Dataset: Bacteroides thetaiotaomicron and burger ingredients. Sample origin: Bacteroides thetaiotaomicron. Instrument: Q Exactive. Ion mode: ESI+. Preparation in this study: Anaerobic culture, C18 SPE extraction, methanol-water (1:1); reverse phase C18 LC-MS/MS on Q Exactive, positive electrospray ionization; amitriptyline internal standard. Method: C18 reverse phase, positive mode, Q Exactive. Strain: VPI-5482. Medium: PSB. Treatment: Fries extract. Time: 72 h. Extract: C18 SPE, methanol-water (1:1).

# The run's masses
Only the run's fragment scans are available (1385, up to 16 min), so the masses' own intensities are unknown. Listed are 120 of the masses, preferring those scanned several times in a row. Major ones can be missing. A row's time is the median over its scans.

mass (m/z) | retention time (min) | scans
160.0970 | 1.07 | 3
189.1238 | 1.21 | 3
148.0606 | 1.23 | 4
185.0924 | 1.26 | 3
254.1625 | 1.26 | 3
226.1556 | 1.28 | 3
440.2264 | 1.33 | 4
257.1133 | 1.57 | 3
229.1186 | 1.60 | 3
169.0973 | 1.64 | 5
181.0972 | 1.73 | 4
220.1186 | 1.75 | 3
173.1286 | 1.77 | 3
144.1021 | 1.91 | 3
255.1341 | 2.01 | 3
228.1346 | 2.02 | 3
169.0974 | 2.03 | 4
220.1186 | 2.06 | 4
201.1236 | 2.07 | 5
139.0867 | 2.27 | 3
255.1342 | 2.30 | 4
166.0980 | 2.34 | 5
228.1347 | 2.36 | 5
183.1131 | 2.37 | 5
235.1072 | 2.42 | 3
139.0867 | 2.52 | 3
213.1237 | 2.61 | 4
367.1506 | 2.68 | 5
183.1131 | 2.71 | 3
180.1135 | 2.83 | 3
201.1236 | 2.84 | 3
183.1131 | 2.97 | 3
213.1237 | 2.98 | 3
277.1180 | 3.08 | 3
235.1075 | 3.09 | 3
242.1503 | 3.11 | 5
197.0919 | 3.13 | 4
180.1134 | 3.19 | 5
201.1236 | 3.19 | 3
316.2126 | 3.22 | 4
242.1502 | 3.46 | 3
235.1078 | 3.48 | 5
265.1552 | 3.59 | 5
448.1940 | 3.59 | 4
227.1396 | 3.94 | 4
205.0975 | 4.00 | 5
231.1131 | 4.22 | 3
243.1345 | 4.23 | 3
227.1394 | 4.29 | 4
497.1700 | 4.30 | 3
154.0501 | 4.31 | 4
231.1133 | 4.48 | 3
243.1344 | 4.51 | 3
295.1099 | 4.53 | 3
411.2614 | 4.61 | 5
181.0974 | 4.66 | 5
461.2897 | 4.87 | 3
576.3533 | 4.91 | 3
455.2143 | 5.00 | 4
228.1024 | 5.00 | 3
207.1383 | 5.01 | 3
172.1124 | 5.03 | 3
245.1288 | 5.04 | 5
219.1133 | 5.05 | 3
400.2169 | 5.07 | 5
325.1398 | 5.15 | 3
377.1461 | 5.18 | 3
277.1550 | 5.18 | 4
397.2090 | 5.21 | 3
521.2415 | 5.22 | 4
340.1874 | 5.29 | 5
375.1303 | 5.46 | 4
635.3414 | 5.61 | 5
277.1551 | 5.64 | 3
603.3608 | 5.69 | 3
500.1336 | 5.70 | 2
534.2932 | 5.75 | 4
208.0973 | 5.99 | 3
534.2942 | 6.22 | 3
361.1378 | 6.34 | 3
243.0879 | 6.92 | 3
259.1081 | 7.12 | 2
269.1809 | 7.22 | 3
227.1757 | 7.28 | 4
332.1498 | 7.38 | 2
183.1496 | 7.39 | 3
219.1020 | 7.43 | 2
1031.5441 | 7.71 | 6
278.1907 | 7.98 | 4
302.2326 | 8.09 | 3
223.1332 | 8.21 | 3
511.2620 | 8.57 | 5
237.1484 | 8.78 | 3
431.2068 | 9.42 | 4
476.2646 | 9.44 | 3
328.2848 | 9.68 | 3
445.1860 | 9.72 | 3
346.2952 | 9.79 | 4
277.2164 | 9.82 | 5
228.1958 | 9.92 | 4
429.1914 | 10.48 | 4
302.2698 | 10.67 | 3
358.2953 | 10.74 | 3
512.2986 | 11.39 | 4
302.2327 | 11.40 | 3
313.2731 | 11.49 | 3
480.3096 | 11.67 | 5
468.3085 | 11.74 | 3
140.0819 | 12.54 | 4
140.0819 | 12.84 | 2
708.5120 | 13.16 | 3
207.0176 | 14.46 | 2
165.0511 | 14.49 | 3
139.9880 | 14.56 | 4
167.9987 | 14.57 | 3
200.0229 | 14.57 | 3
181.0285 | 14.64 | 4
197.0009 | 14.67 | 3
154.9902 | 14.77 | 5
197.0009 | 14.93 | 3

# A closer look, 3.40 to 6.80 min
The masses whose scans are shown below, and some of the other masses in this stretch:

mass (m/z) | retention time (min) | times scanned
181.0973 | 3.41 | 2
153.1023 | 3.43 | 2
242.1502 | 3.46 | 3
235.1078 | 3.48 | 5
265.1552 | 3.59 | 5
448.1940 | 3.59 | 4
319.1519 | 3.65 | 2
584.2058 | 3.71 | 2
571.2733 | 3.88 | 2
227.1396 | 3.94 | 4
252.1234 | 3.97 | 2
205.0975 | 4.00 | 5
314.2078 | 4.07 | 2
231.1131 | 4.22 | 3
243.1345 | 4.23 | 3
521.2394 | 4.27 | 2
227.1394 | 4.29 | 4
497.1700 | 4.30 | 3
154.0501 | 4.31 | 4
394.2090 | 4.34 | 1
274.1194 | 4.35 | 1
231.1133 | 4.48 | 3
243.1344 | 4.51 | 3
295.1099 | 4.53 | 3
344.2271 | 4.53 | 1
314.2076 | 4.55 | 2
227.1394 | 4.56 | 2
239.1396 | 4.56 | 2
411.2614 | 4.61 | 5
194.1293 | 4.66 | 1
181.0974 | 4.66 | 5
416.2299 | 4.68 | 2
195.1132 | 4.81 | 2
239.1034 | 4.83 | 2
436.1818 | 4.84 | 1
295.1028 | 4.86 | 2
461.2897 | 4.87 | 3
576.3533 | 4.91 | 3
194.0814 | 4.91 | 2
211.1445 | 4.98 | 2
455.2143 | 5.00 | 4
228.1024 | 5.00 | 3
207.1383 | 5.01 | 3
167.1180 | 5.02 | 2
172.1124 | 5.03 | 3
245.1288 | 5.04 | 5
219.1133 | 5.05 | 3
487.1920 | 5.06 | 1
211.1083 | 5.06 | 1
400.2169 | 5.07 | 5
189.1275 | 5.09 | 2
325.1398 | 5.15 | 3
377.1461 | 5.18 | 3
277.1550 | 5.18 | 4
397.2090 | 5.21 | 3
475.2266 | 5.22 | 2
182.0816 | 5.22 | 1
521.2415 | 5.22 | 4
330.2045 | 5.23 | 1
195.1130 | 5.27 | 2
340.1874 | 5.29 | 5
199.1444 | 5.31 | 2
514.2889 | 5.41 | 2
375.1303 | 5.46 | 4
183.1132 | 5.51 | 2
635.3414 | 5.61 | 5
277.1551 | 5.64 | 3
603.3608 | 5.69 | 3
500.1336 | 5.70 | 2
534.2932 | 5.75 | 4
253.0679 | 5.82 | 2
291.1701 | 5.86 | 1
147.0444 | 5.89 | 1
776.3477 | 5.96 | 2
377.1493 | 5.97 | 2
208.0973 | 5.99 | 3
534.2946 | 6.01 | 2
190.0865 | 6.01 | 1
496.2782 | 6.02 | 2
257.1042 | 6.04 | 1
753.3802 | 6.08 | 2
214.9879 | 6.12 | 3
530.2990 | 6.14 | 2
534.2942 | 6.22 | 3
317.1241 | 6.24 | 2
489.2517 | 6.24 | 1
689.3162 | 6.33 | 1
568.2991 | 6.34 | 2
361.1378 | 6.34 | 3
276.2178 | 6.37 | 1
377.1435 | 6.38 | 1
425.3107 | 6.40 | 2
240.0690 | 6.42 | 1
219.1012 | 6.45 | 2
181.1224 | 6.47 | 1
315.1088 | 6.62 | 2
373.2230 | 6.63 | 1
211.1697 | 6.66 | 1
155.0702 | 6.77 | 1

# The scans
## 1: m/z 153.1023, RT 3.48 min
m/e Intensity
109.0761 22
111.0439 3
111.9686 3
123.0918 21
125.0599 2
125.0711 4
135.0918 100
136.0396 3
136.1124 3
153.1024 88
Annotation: Composition C8H13N2O+; not identified further. (p = 0.95).
Peak assignments: m/z 109.0761 C6H9N2+ (C2H4O lost); m/z 123.0918 C7H11N2+ (CH2O lost); m/z 135.0918 C8H11N2+ (H2O lost); m/z 153.1024 C8H13N2O+ precursor

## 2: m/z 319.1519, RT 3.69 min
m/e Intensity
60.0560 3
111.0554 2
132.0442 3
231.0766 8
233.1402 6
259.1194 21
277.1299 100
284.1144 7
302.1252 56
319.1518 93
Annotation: Ion formula probably C14H19N6O3+. (p = 0.77).
Peak assignments: m/z 231.0766 C12H11N2O3+ (C2H8N4 lost); m/z 233.1402 C12H17N4O+ (C2H2N2O2 lost); m/z 259.1194 C13H15N4O2+ (CH4N2O lost); m/z 277.1299 C13H17N4O3+ (CH2N2 lost); m/z 284.1144 C14H14N5O2+ (H2O + NH3 lost); m/z 302.1252 C14H16N5O3+ (NH3 lost); m/z 319.1518 C14H19N6O3+ precursor

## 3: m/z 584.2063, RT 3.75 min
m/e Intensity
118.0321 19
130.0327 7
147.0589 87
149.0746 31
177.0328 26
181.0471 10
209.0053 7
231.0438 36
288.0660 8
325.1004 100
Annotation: Likely formula C21H37N5O10S2 ([M+H]+, ion C21H38N5O10S2+). (p = 0.91). Class: Carboxylic acids and derivatives.
Peak assignments: m/z 118.0321 C4H8NOS+; m/z 130.0327 C5H8NOS+; m/z 147.0589 C5H11N2OS+; m/z 149.0746 C5H13N2OS+; m/z 181.0471 C5H13N2OS2+
Chance of each structure for C21H37N5O10S2 [M+H]+: 20% CC(C)(CO)C(O)C(=O)NCCC(=O)NCCSSCC(NC(=O)CCC(N)C(=O)O)C(=O)NCC(=O)O (in silico); 80% none of these

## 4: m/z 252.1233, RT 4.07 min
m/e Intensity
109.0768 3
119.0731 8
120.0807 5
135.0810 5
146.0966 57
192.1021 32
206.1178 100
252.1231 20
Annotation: Likely formula C13H17NO4 ([M+H]+, ion C13H18NO4+). (p = 1.00).
Peak assignments: m/z 120.0807 C8H10N+ (C5H8O4 lost); m/z 135.0810 C9H11O+ (C4H7NO3 lost); m/z 146.0966 C10H12N+ (C3H6O4 lost); m/z 192.1021 C11H14NO2+ (C2H4O2 lost); m/z 206.1178 C12H16NO2+ (CH2O2 lost); m/z 252.1231 C13H18NO4+ precursor
Chance of each structure for C13H17NO4 [M+H]+: 10% COC(=O)C(C)NC(Cc1ccccc1)C(=O)O (in silico); 8% 1-methyl hydrogen 3-phenyl-2(s),2'(s)-iminodipropionate, COC(=O)C(Cc1ccccc1)NC(C)C(=O)O; 4% CC(CC(=O)O)NC(Cc1ccccc1)C(=O)O (in silico); 78% none of these

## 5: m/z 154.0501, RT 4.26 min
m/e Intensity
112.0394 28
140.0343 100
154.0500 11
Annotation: Likely formula C7H7NO3 ([M+H]+, ion C7H8NO3+). (p = 0.99).
Peak assignments: m/z 112.0394 C5H6NO2+ (C2H2O lost); m/z 140.0343 C6H6NO3+ (CH2 lost); m/z 154.0500 C7H8NO3+ precursor
Chance of each structure for C7H7NO3 [M+H]+: 9% methyl 3-hydroxypyridine-2-carboxylate, COC(=O)c1ncccc1O; 3% methyl 5-hydroxypyridine-2-carboxylate, COC(=O)c1ccc(O)cn1; 88% none of these

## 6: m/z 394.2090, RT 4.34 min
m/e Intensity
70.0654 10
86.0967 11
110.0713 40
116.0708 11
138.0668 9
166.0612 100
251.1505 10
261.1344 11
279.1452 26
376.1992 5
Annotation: Likely formula C18H27N5O5 ([M+H]+, ion C18H28N5O5+). (p = 0.99). Class: Carboxylic acids and derivatives.
Peak assignments: m/z 70.0654 C4H8N+; m/z 86.0967 C5H12N+; m/z 110.0713 C5H8N3+; m/z 116.0708 C5H10NO2+; m/z 138.0668 C6H8N3O+; m/z 166.0612 C7H8N3O2+; m/z 251.1505 C12H19N4O2+ (C6H9NO3 lost); m/z 261.1344 C13H17N4O2+ (C5H11NO3 lost); m/z 279.1452 C13H19N4O3+ (C5H9NO2 lost); m/z 376.1992 C18H26N5O4+ (H2O lost)
Chance of each structure for C18H27N5O5 [M+H]+: 7% CC(C)CC(NC(=O)C(Cc1cnc[nH]1)NC=O)C(=O)N1CCCC1C(=O)O (in silico); 3% CCC(C)C(NC=O)C(=O)NC(Cc1cnc[nH]1)C(=O)N1CCCC1C(=O)O (in silico); 90% none of these

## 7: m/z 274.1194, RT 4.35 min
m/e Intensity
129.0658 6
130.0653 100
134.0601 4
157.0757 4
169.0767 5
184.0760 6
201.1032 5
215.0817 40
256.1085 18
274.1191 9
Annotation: Likely formula C14H15N3O3 ([M+H]+, ion C14H16N3O3+). (p = 0.96).
Peak assignments: m/z 129.0658 C5H9N2O2+ (C9H7NO lost); m/z 130.0653 C9H8N+ (C5H8N2O3 lost); m/z 157.0757 C10H9N2+ (C4H7NO3 lost); m/z 169.0767 C11H9N2+ (C3H7NO3 lost); m/z 184.0760 C12H10NO+ (C2H6N2O2 lost); m/z 201.1032 C12H13N2O+ (C2H3NO2 lost); m/z 215.0817 C12H11N2O2+ (C2H5NO lost); m/z 256.1085 C14H14N3O2+ (H2O lost); m/z 274.1191 C14H16N3O3+ precursor
Chance of each structure for C14H15N3O3 [M+H]+: 34% CC1NC(=O)C2CC3(O)c4ccccc4NC3N2C1=O; 4% CN1CC(=O)N2C3Nc4ccccc4C3C(O)C2C1=O; 62% none of these

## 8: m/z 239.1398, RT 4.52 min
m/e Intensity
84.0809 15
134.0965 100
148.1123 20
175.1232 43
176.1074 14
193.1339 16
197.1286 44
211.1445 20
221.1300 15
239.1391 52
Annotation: Likely formula C12H18N2O3 ([M+H]+, ion C12H19N2O3+). (p = 0.94). Class: Carboxylic acids and derivatives.
Peak assignments: m/z 84.0809 C5H10N+ (C7H9NO3 lost); m/z 134.0965 C9H12N+ (C3H7NO3 lost); m/z 148.1123 C10H14N+ (C2H5NO3 lost); m/z 175.1232 C11H15N2+ (CH2O2 + H2O lost); m/z 176.1074 C11H14NO+ (CH5NO2 lost); m/z 193.1339 C11H17N2O+ (CH2O2 lost); m/z 197.1286 C10H17N2O2+ (C2H2O lost); m/z 211.1445 C11H19N2O2+ (CO lost); m/z 239.1391 C12H19N2O3+ precursor
Chance of each structure for C12H18N2O3 [M+H]+: 13% CC(=O)NC(CCCCn1cccc1)C(=O)O (in silico); 6% CC(=O)c1cccn1CCCCC(N)C(=O)O (in silico); 81% none of these

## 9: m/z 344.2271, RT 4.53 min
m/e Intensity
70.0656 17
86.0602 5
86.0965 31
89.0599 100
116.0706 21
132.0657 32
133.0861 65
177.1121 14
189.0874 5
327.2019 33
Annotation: Composition C14H34NO8+; not identified further. (p = 1.00). Class: Organooxygen compounds.
Peak assignments: m/z 89.0599 C4H9O2+; m/z 133.0861 C6H13O3+; m/z 177.1121 C8H17O4+; m/z 327.2019 C14H31O8+ (NH3 lost)

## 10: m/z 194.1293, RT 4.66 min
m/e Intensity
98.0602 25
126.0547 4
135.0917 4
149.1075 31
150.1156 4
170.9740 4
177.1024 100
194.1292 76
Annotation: Composition C10H16N3O+; not identified further. (p = 0.93).
Peak assignments: m/z 98.0602 C5H8NO+ (C5H8N2 lost); m/z 135.0917 C8H11N2+ (C2H5NO lost); m/z 149.1075 C9H13N2+ (CH3NO lost); m/z 177.1024 C10H13N2O+ (NH3 lost); m/z 194.1292 C10H16N3O+ precursor

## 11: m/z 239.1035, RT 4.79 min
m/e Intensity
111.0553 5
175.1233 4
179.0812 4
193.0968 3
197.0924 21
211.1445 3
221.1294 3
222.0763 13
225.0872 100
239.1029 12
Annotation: Likely formula C11H14N2O4 ([M+H]+, ion C11H15N2O4+). (p = 0.98).
Peak assignments: m/z 111.0553 C5H7N2O+ (C6H8O3 lost); m/z 179.0812 C9H11N2O2+ (C2H4O2 lost); m/z 197.0924 C9H13N2O3+ (C2H2O lost); m/z 222.0763 C11H12NO4+ (NH3 lost); m/z 225.0872 C10H13N2O4+ (CH2 lost); m/z 239.1029 C11H15N2O4+ precursor

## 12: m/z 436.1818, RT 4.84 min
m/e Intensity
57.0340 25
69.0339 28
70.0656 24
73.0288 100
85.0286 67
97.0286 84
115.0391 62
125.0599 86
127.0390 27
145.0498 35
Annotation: Composition C18H30NO11+; not identified further. (p = 1.00). Class: Organooxygen compounds.
Peak assignments: m/z 57.0340 C3H5O+; m/z 69.0339 C4H5O+; m/z 73.0288 C3H5O2+; m/z 85.0286 C4H5O2+; m/z 97.0286 C5H5O2+; m/z 115.0391 C5H7O3+; m/z 125.0599 C7H9O2+; m/z 127.0390 C6H7O3+; m/z 145.0498 C6H9O4+

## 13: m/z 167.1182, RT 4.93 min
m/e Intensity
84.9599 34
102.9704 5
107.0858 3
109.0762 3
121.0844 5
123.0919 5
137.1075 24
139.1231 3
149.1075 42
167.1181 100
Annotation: Composition C9H15N2O+; not identified further. (p = 0.99).
Peak assignments: m/z 107.0858 C8H11+ (CH4N2O lost); m/z 109.0762 C6H9N2+ (C3H6O lost); m/z 123.0919 C7H11N2+ (C2H4O lost); m/z 137.1075 C8H13N2+ (CH2O lost); m/z 139.1231 C8H15N2+ (CO lost); m/z 149.1075 C9H13N2+ (H2O lost); m/z 167.1181 C9H15N2O+ precursor

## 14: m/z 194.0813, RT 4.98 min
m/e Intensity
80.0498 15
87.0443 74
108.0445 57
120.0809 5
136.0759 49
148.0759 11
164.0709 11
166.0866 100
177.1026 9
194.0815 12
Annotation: Composition C10H12NO3+; not identified further. (p = 0.99).
Peak assignments: m/z 80.0498 C5H6N+ (C5H6O3 lost); m/z 87.0443 C4H7O2+ (C6H5NO lost); m/z 108.0445 C6H6NO+ (C4H6O2 lost); m/z 120.0809 C8H10N+ (C2H2O3 lost); m/z 136.0759 C8H10NO+ (C2H2O2 lost); m/z 148.0759 C9H10NO+ (CH2O2 lost); m/z 164.0709 C9H10NO2+ (CH2O lost); m/z 166.0866 C9H12NO2+ (CO lost); m/z 194.0815 C10H12NO3+ precursor
Chance of each structure: 49% 4-[2-formyl-5-(hydroxymethyl)pyrrol-1-yl]butanoic acid, O=Cc1ccc(CO)n1CCCC(=O)O as [M+H-H2O]+; 9% CCC1C(=O)OCc2ccc(C=O)n21 as [M+H]+; 42% none of these

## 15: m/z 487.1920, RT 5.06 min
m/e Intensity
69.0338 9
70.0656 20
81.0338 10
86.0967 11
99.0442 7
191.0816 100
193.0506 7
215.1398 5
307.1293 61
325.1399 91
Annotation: Composition C21H31N2O11+; not identified further. (p = 0.94).
Peak assignments: m/z 69.0338 C4H5O+; m/z 70.0656 C4H8N+; m/z 81.0338 C5H5O+; m/z 86.0967 C5H12N+; m/z 99.0442 C5H7O2+; m/z 191.0816 C10H11N2O2+; m/z 193.0506 C10H9O4+; m/z 215.1398 C10H19N2O3+; m/z 307.1293 C15H19N2O5+ (C6H12O6 lost); m/z 325.1399 C15H21N2O6+ (C6H10O5 lost)

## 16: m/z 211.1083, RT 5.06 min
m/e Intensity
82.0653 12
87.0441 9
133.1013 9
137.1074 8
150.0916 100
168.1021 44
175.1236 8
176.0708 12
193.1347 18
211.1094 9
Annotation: Likely formula C10H14N2O3 ([M+H]+, ion C10H15N2O3+). (p = 0.83).
Peak assignments: m/z 82.0653 C5H8N+ (C5H7NO3 lost); m/z 87.0441 C4H7O2+ (C6H8N2O lost); m/z 137.1074 C8H13N2+ (C2H2O3 lost); m/z 150.0916 C9H12NO+ (CH3NO2 lost); m/z 168.1021 C9H14NO2+ (HNCO lost); m/z 176.0708 C10H10NO2+ (H2O + NH3 lost); m/z 211.1094 C10H15N2O3+ precursor

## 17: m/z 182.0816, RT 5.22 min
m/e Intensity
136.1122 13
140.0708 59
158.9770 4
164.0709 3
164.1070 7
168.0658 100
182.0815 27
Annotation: Likely formula C9H11NO3 ([M+H]+, ion C9H12NO3+). (p = 0.98). Class: Pyridines and derivatives.
Peak assignments: m/z 140.0708 C7H10NO2+ (C2H2O lost); m/z 168.0658 C8H10NO3+ (CH2 lost); m/z 182.0815 C9H12NO3+ precursor

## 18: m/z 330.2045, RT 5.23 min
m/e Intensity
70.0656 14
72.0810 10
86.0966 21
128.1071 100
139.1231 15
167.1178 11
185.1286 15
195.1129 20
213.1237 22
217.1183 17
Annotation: Likely formula C15H27N3O5 ([M+H]+, ion C15H28N3O5+). (p = 0.85). Class: Carboxylic acids and derivatives.
Peak assignments: m/z 70.0656 C4H8N+; m/z 72.0810 C4H10N+; m/z 86.0966 C5H12N+; m/z 128.1071 C7H14NO+; m/z 139.1231 C8H15N2+ (C7H13NO5 lost); m/z 167.1178 C9H15N2O+ (C6H13NO4 lost); m/z 185.1286 C9H17N2O2+ (C6H11NO3 lost); m/z 195.1129 C10H15N2O2+ (C5H13NO3 lost); m/z 213.1237 C10H17N2O3+ (C5H11NO2 lost); m/z 217.1183 C9H17N2O4+ (C6H11NO lost)

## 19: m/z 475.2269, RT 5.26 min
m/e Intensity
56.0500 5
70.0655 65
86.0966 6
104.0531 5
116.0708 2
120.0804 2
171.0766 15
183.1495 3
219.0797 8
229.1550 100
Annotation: Tentative formulas, best first: C25H35N2O5S+, score 0.55. If C25H35N2O5S+: fragment formulas: 229.1550 C11H21N2O3+, 171.0766 C7H11N2O3+, 104.0531 C4H10NS+, 86.0966 C5H12N+, 70.0655 C4H8N+, 56.0500 C3H6N+. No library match.

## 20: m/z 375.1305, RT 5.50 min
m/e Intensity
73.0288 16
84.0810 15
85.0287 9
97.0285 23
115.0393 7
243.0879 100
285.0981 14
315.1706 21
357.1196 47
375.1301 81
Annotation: Likely formula C17H18N4O6 ([M+H]+, ion C17H19N4O6+). (p = 0.98). Class: Pteridines and derivatives.
Peak assignments: m/z 73.0288 C3H5O2+; m/z 84.0810 C5H10N+; m/z 85.0287 C4H5O2+; m/z 97.0285 C5H5O2+; m/z 115.0393 C5H7O3+; m/z 243.0879 C12H11N4O2+ (C5H8O4 lost); m/z 285.0981 C14H13N4O3+ (C3H6O3 lost); m/z 357.1196 C17H17N4O5+ (H2O lost); m/z 375.1301 C17H19N4O6+ precursor
Chance of each structure for C17H18N4O6 [M+H]+: 26% Vitamin B2 aldehyde, Cc1cc2nc3c(=O)[nH]c(=O)nc-3n(CC(O)C(O)C(O)C=O)c2cc1C; 8% Cc1cc2nc3c(=O)[nH]c(=O)nc-3n(CC3OC(O)C(O)C3O)c2cc1C; 66% none of these

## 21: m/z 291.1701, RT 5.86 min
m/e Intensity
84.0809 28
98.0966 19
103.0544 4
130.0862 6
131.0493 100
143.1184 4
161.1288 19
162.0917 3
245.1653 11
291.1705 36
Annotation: Likely formula C16H22N2O3 ([M+H]+, ion C16H23N2O3+). (p = 0.98).
Peak assignments: m/z 84.0809 C5H10N+; m/z 98.0966 C6H12N+ (C10H11NO3 lost); m/z 103.0544 C8H7+ (C8H16N2O3 lost); m/z 130.0862 C6H12NO2+ (C10H11NO lost); m/z 131.0493 C9H7O+ (C7H16N2O2 lost); m/z 143.1184 C7H15N2O+ (C9H8O2 lost); m/z 161.1288 C7H17N2O2+ (C9H6O lost); m/z 245.1653 C15H21N2O+ (CH2O2 lost); m/z 291.1705 C16H23N2O3+ precursor

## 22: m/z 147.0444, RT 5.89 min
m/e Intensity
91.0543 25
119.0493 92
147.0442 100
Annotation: Composition C9H7O2+; not identified further. (p = 1.00).
Peak assignments: m/z 91.0543 C7H7+ (C2O2 lost); m/z 119.0493 C8H7O+ (CO lost); m/z 147.0442 C9H7O2+ precursor

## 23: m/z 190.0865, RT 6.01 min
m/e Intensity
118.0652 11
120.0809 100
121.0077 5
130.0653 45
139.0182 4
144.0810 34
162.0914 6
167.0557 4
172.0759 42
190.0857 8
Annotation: Composition C11H12NO2+; not identified further. (p = 0.98).
Peak assignments: m/z 118.0652 C8H8N+ (C3H4O2 lost); m/z 120.0809 C8H10N+ (C3H2O2 lost); m/z 130.0653 C9H8N+ (C2H4O2 lost); m/z 144.0810 C10H10N+ (CH2O2 lost); m/z 162.0914 C10H12NO+ (CO lost); m/z 172.0759 C11H10NO+ (H2O lost); m/z 190.0857 C11H12NO2+ precursor
Chance of each structure for C11H11NO2 [M+H]+: 13% 1-(2,3-dihydroindol-1-yl)propane-1,2-dione, CC(=O)C(=O)N1CCc2ccccc21; 4% CC(=O)C(=O)NC=Cc1ccccc1 (in silico); 83% none of these

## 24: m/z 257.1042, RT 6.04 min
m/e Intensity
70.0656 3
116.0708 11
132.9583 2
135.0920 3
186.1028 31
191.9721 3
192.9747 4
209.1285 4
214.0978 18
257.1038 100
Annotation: Likely formula C13H12N4O2 ([M+H]+, ion C13H13N4O2+). (p = 0.72).
Peak assignments: m/z 70.0656 C4H8N+ (C9H5N3O2 lost); m/z 186.1028 C11H12N3+ (C2HNO2 lost); m/z 214.0978 C12H12N3O+ (HNCO lost); m/z 257.1038 C13H13N4O2+ precursor
Chance of each structure for C13H12N4O2 [M+H]+: 20% Lumiflavin, Cc1cc2nc3c(O)nc(=O)nc-3n(C)c2cc1C; 80% none of these

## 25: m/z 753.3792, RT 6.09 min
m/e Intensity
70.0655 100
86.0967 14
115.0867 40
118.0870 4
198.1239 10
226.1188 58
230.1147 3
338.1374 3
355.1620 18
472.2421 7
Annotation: Likely formula C33H52N8O12 ([M+H]+, ion C33H53N8O12+). (p = 0.78). Class: Polypeptides.
Peak assignments: m/z 70.0655 C4H8N+; m/z 86.0967 C5H12N+; m/z 115.0867 C5H11N2O+; m/z 118.0870 C5H12NO2+; m/z 198.1239 C9H16N3O2+; m/z 226.1188 C10H16N3O3+
Chance of each structure for C33H52N8O12 [M+H]+: 6% CC(C)CC(NC(=O)CNC(=O)C1CCC(=O)N1)C(=O)N1CCCC1C(=O)NC(CCC(N)=O)C(=O)NC(CCC(=O)O)C(=O)NC(C(=O)O)C(C)C (in silico); 4% CCC(C)C(NC(=O)CNC(=O)C1CCC(=O)N1)C(=O)N1CCCC1C(=O)NC(CCC(N)=O)C(=O)NC(CCC(=O)O)C(=O)NC(C(=O)O)C(C)C (in silico); 90% none of these

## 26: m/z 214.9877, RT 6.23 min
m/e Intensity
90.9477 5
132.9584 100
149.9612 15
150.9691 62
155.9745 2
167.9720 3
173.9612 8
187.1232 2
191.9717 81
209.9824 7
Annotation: Likely inorganic or metal-containing ion. (p = 0.80)

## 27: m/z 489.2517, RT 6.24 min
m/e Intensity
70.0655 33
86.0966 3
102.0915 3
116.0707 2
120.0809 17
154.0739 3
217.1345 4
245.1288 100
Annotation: Composition C28H33N4O4+; not identified further. (p = 1.00).
Peak assignments: m/z 70.0655 C4H8N+; m/z 120.0809 C8H10N+; m/z 245.1288 C14H17N2O2+

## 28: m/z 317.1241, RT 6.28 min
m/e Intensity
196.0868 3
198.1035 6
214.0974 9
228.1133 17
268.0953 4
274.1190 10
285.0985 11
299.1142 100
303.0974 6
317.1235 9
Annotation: Likely formula C15H16N4O4 ([M+H]+, ion C15H17N4O4+). (p = 0.97). Class: Pteridines and derivatives.
Peak assignments: m/z 198.1035 C12H12N3+ (C3H5NO4 lost); m/z 214.0974 C12H12N3O+ (C3H5NO3 lost); m/z 228.1133 C13H14N3O+ (C2H3NO3 lost); m/z 274.1190 C14H16N3O3+ (HNCO lost); m/z 285.0985 C14H13N4O3+ (CH4O lost); m/z 299.1142 C15H15N4O3+ (H2O lost); m/z 317.1235 C15H17N4O4+ precursor

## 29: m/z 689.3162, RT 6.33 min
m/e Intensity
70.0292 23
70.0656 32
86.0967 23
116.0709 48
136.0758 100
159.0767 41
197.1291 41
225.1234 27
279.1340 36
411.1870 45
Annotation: Likely formula C32H44N6O11 ([M+H]+, ion C32H45N6O11+). (p = 0.96). Class: Polypeptides.
Peak assignments: m/z 70.0292 C3H4NO+; m/z 70.0656 C4H8N+; m/z 86.0967 C5H12N+; m/z 116.0709 C5H10NO2+; m/z 136.0758 C8H10NO+; m/z 159.0767 C6H11N2O3+; m/z 197.1291 C10H17N2O2+; m/z 225.1234 C11H17N2O3+; m/z 279.1340 C14H19N2O4+

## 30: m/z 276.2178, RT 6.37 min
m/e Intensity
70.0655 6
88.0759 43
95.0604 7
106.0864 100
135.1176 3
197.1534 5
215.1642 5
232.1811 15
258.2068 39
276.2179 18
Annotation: Likely formula C14H29NO4 ([M+H]+, ion C14H30NO4+). (p = 0.99). Class: Fatty Acyls.
Peak assignments: m/z 70.0655 C4H8N+; m/z 88.0759 C4H10NO+ (C10H20O3 lost); m/z 106.0864 C4H12NO2+ (C10H18O2 lost); m/z 197.1534 C12H21O2+; m/z 215.1642 C12H23O3+ (C2H7NO lost); m/z 258.2068 C14H28NO3+ (H2O lost); m/z 276.2179 C14H30NO4+ precursor

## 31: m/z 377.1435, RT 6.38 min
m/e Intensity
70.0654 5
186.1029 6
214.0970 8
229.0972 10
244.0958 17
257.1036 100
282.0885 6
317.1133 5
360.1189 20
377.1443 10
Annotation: Likely Riboflavin, Cc1cc2nc3c(=O)[nH]c(=O)nc-3n(CC(O)C(O)C(O)CO)c2cc1C (C17H20N4O6, [M+H]+). (p = 0.81). Class: Pteridines and derivatives.
Peak assignments: m/z 70.0654 C4H8N+; m/z 186.1029 C11H12N3+ (C6H9NO6 lost); m/z 214.0970 C12H12N3O+ (C5H9NO5 lost); m/z 229.0972 C13H13N2O2+ (C4H8N2O4 lost); m/z 244.0958 C12H12N4O2+•; m/z 257.1036 C13H13N4O2+ from *Cn1c2nc(=O)[nH]c(=O)c-2nc2cc(C)c(C)cc21; m/z 282.0885 C15H12N3O3+; m/z 317.1133 C16H17N2O5+ (CH4N2O lost); m/z 360.1189 C17H18N3O6+ (NH3 lost); m/z 377.1443 C17H21N4O6+ precursor
Chance of each structure for C17H20N4O6 [M+H]+: 81% Riboflavin, Cc1cc2nc3c(=O)[nH]c(=O)nc-3n(CC(O)C(O)C(O)CO)c2cc1C; 19% none of these

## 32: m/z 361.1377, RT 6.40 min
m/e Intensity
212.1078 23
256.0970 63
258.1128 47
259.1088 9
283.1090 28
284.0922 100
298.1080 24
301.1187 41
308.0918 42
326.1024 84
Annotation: No confident formula. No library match.

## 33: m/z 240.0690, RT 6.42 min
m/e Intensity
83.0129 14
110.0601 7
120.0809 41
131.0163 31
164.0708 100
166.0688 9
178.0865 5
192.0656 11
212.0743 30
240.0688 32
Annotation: Ion formula probably C11H14NO3S+. (p = 0.58).
Peak assignments: m/z 83.0129 C4H3O2+ (C7H11NOS lost); m/z 110.0601 C6H8NO+ (C5H6O2S lost); m/z 120.0809 C8H10N+ (C3H4O3S lost); m/z 131.0163 C5H7O2S+ (C6H7NO lost); m/z 164.0708 C9H10NO2+ (C2H4OS lost); m/z 166.0688 C9H12NS+ (C2H2O3 lost); m/z 178.0865 C10H12NO2+ (CH2OS lost); m/z 192.0656 C10H10NO3+ (CH4S lost); m/z 212.0743 C10H14NO2S+ (CO lost); m/z 240.0688 C11H14NO3S+ precursor
Chance of each structure for C11H13NO3S [M+H]+: 10% CSCCC1C(=O)OCc2ccc(C=O)n21; 90% none of these

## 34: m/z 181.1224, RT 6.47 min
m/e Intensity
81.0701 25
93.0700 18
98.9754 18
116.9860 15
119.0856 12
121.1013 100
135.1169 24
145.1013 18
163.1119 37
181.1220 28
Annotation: Likely formula C11H16O2 ([M+H]+, ion C11H17O2+). (p = 0.88).
Peak assignments: m/z 81.0701 C6H9+ (C5H8O2 lost); m/z 93.0700 C7H9+ (C4H8O2 lost); m/z 119.0856 C9H11+ (C2H6O2 lost); m/z 121.1013 C9H13+ (C2H4O2 lost); m/z 135.1169 C10H15+ (CH2O2 lost); m/z 145.1013 C11H13+ (2 H2O lost); m/z 163.1119 C11H15O+ (H2O lost); m/z 181.1220 C11H17O2+ precursor

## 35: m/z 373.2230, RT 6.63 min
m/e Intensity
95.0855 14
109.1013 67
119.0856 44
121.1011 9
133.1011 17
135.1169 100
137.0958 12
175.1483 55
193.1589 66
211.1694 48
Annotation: Likely formula C19H32O7 ([M+H]+, ion C19H33O7+). (p = 0.97). Class: Fatty Acyls.
Peak assignments: m/z 95.0855 C7H11+; m/z 109.1013 C8H13+; m/z 119.0856 C9H11+; m/z 121.1011 C9H13+; m/z 133.1011 C10H13+; m/z 135.1169 C10H15+; m/z 137.0958 C9H13O+; m/z 175.1483 C13H19+ (C6H14O7 lost); m/z 193.1589 C13H21O+ (C6H12O6 lost); m/z 211.1694 C13H23O2+ (C6H10O5 lost)
Chance of each structure for C19H32O7 [M+H]+: 12% CC1=CC(=O)CC(C)(C)C1CCC(C)OC1OC(CO)C(O)C(O)C1O; 88% none of these

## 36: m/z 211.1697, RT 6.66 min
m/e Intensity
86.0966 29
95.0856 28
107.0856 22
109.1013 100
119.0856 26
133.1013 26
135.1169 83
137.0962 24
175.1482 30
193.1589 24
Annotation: Neutral losses: H2O to 193.1589, 2 H2O to 175.1482. Fragments with one fitting formula: 137.0962 C9H13O+, 135.1169 C10H15+, 109.1013 C8H13+, 107.0856 C8H11+, 95.0856 C7H11+. No confident formula. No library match.

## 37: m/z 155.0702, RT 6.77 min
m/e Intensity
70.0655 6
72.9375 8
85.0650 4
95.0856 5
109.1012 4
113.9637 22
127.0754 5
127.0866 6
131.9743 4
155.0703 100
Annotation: Neutral losses: CO to 127.0754. Fragments with one fitting formula: 127.0754 C7H11O2+, 95.0856 C7H11+, 85.0650 C5H9O+. No confident formula. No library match.

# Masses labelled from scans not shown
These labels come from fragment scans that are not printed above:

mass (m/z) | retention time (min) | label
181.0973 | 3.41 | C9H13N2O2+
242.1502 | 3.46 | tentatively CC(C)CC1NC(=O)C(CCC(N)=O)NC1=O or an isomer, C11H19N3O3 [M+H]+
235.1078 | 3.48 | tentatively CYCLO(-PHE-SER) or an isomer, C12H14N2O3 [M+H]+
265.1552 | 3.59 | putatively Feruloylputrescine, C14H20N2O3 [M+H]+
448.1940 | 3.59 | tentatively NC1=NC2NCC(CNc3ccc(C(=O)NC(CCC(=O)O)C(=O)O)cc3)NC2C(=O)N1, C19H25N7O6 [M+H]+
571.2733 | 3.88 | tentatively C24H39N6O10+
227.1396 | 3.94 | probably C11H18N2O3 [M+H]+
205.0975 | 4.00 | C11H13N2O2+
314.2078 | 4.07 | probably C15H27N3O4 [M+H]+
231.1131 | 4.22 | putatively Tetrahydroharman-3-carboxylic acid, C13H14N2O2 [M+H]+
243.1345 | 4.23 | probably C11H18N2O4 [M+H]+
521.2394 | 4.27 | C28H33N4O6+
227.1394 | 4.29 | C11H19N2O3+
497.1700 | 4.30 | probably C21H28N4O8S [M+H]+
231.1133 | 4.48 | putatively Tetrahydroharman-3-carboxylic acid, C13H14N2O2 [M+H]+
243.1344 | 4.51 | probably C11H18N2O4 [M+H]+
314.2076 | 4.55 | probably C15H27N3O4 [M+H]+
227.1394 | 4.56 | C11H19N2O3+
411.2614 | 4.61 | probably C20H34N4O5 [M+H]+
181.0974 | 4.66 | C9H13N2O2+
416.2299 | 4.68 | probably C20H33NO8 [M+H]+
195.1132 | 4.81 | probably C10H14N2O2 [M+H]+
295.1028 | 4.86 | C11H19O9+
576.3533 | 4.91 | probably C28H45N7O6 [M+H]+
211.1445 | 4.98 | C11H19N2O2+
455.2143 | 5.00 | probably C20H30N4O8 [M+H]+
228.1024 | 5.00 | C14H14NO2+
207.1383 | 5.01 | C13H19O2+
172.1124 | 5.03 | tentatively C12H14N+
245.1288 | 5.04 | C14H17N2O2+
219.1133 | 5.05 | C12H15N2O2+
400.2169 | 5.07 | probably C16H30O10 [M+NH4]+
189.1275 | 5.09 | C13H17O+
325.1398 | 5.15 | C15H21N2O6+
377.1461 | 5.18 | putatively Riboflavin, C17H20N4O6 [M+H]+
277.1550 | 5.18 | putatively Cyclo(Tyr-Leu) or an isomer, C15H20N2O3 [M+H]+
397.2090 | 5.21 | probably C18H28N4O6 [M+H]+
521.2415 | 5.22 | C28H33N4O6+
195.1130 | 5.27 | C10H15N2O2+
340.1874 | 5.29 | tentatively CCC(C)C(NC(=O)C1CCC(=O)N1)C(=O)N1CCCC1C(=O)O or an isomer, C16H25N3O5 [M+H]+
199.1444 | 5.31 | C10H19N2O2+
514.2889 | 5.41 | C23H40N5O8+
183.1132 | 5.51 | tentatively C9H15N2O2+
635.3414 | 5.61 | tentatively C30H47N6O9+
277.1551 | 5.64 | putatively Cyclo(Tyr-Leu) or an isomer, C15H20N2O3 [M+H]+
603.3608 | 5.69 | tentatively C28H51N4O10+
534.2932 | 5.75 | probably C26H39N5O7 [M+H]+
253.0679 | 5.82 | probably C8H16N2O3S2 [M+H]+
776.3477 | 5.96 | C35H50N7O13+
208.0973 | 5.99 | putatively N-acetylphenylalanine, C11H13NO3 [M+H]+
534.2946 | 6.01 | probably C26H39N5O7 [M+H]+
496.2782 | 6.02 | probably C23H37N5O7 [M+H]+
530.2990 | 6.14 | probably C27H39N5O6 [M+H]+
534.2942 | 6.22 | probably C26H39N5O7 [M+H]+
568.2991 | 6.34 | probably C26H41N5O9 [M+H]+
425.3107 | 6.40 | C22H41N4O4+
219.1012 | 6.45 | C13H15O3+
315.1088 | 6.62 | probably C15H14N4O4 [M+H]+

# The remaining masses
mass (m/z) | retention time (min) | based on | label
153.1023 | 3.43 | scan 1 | C8H13N2O+
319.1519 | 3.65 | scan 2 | tentatively C14H19N6O3+
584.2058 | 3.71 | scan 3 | probably C21H37N5O10S2 [M+H]+
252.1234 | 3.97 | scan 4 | probably C13H17NO4 [M+H]+
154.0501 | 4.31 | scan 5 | probably C7H7NO3 [M+H]+
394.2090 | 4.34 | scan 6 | probably C18H27N5O5 [M+H]+
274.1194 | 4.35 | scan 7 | probably C14H15N3O3 [M+H]+
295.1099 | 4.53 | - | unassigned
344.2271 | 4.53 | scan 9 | C14H34NO8+
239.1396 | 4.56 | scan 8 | probably C12H18N2O3 [M+H]+
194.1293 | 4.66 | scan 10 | C10H16N3O+
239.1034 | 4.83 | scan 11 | probably C11H14N2O4 [M+H]+
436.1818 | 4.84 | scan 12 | C18H30NO11+
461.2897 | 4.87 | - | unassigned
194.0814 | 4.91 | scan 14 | C10H12NO3+
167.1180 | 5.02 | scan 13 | C9H15N2O+
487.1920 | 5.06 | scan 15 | C21H31N2O11+
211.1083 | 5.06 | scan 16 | probably C10H14N2O3 [M+H]+
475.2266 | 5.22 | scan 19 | unassigned
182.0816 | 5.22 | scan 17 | probably C9H11NO3 [M+H]+
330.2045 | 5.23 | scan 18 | probably C15H27N3O5 [M+H]+
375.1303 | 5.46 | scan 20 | probably C17H18N4O6 [M+H]+
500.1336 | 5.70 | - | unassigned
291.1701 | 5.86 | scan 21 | probably C16H22N2O3 [M+H]+
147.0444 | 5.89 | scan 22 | C9H7O2+
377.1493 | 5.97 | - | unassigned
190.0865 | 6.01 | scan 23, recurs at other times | C11H12NO2+ (perhaps background, or a peak's tail)
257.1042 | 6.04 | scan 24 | probably C13H12N4O2 [M+H]+
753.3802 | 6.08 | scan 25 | probably C33H52N8O12 [M+H]+
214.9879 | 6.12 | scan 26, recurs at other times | probably an inorganic or metal-containing ion (perhaps background, or a peak's tail)
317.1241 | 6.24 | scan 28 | probably C15H16N4O4 [M+H]+
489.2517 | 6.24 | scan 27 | C28H33N4O4+
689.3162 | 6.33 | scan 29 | probably C32H44N6O11 [M+H]+
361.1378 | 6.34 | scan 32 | unassigned
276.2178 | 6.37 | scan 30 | probably C14H29NO4 [M+H]+
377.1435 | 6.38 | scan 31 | likely Riboflavin, C17H20N4O6 [M+H]+
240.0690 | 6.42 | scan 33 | tentatively C11H14NO3S+
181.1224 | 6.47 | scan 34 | probably C11H16O2 [M+H]+
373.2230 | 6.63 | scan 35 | probably C19H32O7 [M+H]+
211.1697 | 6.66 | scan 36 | unassigned
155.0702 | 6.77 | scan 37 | unassigned